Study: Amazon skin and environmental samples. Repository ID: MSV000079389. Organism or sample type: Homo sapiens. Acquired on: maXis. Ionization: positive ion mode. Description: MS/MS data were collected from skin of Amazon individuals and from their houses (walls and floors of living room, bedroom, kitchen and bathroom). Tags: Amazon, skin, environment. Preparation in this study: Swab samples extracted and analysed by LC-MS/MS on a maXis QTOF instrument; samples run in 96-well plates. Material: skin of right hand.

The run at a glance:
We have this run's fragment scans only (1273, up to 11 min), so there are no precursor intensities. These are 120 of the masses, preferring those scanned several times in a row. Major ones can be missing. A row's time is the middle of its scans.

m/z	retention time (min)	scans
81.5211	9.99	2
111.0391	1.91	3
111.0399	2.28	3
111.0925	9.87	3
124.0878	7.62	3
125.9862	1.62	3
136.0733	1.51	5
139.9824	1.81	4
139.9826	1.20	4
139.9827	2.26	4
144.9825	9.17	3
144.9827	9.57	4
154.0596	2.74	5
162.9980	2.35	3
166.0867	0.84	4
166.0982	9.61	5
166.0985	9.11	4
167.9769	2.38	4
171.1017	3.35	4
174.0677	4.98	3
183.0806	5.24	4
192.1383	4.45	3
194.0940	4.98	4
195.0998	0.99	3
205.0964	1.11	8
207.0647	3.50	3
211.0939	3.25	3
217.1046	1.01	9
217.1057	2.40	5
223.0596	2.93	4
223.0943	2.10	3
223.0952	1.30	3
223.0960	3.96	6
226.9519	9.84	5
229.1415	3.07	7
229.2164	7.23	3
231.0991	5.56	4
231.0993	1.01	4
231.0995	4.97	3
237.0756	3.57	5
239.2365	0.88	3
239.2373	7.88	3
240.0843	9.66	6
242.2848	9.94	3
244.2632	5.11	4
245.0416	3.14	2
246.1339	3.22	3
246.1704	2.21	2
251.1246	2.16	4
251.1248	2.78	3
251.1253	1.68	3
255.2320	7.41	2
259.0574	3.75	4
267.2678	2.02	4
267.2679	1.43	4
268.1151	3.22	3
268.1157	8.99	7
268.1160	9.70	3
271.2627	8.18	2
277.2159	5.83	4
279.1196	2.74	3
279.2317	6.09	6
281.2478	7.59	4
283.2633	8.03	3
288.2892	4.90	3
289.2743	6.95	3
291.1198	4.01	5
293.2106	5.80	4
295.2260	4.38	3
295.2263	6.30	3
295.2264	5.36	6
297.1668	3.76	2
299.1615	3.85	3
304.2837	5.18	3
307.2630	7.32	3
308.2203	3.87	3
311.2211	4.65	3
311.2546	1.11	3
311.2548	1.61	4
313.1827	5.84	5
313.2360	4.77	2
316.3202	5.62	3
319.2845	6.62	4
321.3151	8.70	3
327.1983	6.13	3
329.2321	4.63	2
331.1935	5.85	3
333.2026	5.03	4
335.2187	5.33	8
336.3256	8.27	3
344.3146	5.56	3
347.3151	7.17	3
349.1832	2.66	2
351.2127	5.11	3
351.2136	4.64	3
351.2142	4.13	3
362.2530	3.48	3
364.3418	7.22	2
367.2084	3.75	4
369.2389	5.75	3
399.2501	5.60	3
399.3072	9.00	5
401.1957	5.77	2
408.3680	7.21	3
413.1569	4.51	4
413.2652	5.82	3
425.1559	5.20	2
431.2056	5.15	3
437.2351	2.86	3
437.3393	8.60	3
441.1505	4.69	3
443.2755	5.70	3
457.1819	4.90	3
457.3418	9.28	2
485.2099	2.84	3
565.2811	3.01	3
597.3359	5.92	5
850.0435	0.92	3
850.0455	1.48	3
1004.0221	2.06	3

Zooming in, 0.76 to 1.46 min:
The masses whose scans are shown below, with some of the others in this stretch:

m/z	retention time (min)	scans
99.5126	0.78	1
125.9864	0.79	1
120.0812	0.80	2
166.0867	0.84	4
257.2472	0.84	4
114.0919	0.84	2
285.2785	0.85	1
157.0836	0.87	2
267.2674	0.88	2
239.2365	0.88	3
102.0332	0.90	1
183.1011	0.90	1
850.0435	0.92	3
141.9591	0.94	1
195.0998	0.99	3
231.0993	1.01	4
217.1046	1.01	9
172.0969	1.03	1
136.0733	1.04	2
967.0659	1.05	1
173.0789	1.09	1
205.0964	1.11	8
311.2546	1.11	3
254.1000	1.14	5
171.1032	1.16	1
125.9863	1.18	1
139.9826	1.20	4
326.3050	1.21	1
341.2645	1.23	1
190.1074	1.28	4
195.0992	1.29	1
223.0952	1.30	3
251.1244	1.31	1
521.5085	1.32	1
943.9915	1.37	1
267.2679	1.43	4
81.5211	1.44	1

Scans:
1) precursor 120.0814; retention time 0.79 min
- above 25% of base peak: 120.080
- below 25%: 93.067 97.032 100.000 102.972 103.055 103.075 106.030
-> Composition C8H10N+; not identified further. A better scan would help confirm this.

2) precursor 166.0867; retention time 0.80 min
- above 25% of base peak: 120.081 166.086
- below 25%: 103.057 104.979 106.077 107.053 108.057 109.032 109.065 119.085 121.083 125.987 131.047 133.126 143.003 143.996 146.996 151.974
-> C9H12NO2+; most likely C9H11NO2 as [M+H]+. No structure assigned. A better scan would help confirm this.
Peak formulas, by exact mass:
m/z 109.065 C7H9O+ (loss of C2H3NO)
m/z 120.081 C8H10N+ (loss of CH2O2)
m/z 166.086 precursor

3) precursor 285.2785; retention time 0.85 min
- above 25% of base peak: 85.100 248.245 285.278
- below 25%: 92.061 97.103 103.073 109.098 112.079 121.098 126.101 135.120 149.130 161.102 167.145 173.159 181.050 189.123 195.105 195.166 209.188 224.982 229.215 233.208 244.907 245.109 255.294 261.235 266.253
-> Tentative composition C18H37O2+. Much of the strong signal is not assigned to this ion.

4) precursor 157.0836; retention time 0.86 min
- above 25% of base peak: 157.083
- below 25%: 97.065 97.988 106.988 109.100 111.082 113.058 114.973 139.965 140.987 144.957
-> Tentative composition C6H14NaO3+. This ion alone may not settle the call.

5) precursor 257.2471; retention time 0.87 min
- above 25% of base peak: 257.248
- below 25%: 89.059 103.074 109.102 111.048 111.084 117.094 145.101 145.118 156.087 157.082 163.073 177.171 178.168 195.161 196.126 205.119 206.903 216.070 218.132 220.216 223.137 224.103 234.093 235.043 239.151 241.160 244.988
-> Tentative composition C16H33O2+. A better scan would help confirm this.

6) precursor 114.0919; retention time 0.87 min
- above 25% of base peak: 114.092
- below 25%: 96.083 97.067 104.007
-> Composition C6H12NO+; not identified further.

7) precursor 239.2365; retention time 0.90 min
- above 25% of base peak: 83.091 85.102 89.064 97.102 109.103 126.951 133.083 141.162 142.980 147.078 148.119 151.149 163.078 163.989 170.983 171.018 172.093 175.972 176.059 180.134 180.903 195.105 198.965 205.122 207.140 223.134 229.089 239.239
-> Tentative composition C16H31O+. Much of the strong signal is not assigned to this ion.

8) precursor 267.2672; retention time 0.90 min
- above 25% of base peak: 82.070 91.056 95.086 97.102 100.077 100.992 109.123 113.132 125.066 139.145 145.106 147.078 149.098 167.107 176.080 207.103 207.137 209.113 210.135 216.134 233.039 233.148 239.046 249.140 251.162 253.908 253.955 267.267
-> Tentative composition C18H35O+. A better scan would help confirm this. Much of the strong signal is not assigned to this ion.

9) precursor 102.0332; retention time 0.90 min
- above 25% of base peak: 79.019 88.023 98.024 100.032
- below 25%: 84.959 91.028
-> No confident formula. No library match.

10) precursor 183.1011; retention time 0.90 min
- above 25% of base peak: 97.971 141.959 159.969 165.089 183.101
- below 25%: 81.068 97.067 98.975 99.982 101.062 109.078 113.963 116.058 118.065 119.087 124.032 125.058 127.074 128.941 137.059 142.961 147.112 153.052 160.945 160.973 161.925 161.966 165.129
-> Tentative composition C10H15O3+. A better scan would help confirm this. Much of the strong signal is not assigned to this ion.

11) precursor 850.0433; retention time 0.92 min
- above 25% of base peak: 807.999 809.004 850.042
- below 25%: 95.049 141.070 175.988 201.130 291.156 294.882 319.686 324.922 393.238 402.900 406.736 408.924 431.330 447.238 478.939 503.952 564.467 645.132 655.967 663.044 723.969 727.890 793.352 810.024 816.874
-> Neutral losses: C3H6 to 807.999. By mass alone: 141.070 C11H9+. No confident formula. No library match.

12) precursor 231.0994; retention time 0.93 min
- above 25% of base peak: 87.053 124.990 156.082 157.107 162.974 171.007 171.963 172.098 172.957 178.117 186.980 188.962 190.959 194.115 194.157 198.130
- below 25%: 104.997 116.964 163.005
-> Composition C12H16NaO3+; not identified further. This ion alone may not settle the call. Much of the strong signal is not assigned to this ion.

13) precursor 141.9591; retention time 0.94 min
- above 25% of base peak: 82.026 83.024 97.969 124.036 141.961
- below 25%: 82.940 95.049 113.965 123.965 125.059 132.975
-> Neutral losses: CO to 113.965, CO2 to 97.969. No confident formula. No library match.

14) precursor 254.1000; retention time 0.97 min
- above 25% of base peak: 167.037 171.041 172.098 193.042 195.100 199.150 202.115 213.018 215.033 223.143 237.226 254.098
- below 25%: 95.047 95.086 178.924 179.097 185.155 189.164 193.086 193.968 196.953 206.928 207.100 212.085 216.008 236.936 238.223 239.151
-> By mass alone: 95.086 C7H11+. No confident formula. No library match.

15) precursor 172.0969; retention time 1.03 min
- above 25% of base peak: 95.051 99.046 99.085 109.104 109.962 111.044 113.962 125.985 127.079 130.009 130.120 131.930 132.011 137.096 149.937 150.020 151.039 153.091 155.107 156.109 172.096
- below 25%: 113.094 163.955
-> Composition C8H14NO3+; not identified further. Much of the strong signal is not assigned to this ion.

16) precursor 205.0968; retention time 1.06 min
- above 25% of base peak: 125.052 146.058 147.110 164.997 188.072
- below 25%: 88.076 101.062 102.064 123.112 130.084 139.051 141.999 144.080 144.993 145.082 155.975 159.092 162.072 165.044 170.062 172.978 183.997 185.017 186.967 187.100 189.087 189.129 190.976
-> Neutral losses: CH2O2 to 159.092. By mass alone: 159.092 C10H11N2+, 88.076 C4H10NO+. No confident formula. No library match.

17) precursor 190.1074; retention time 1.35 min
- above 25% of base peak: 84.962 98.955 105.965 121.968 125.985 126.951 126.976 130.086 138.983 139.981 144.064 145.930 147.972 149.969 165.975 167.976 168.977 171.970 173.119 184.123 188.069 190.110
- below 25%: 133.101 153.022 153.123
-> Neutral losses: C2H6O to 144.064, C2H4O2 to 130.086. No confident formula. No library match.

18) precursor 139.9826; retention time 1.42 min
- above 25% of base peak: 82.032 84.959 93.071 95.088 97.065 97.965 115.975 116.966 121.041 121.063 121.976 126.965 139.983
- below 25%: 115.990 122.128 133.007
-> No confident formula. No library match.

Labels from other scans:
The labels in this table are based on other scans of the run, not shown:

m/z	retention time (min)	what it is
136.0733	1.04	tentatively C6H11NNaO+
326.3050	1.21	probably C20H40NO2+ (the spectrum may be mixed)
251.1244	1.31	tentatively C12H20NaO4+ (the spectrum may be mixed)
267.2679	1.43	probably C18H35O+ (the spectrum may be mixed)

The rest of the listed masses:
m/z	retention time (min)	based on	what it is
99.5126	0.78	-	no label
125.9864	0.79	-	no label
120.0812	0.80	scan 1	probably C8H10N+
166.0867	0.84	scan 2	probably C9H11NO2 [M+H]+
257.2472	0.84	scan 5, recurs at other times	tentatively C16H33O2+ (perhaps background, or a peak's tail)
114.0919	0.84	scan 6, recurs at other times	probably C6H12NO+ (perhaps background, or a peak's tail)
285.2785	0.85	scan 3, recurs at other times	tentatively C18H37O2+ (the spectrum may be mixed) (perhaps background, or a peak's tail)
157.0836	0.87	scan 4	tentatively C6H14NaO3+
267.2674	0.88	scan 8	tentatively C18H35O+ (the spectrum may be mixed)
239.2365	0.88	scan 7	tentatively C16H31O+ (the spectrum may be mixed)
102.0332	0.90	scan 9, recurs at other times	no label (perhaps background, or a peak's tail)
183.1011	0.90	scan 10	tentatively C10H15O3+ (the spectrum may be mixed)
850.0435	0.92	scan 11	no label
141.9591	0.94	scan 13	no label
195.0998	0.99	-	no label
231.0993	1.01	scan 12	probably C12H16NaO3+ (the spectrum may be mixed)
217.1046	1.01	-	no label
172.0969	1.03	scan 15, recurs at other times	probably C8H14NO3+ (the spectrum may be mixed) (perhaps background, or a peak's tail)
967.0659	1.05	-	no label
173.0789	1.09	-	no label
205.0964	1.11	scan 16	no label
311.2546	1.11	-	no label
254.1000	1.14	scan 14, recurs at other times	no label (perhaps background, or a peak's tail)
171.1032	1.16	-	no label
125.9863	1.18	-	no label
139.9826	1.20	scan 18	no label
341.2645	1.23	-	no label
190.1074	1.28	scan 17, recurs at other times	no label (perhaps background, or a peak's tail)
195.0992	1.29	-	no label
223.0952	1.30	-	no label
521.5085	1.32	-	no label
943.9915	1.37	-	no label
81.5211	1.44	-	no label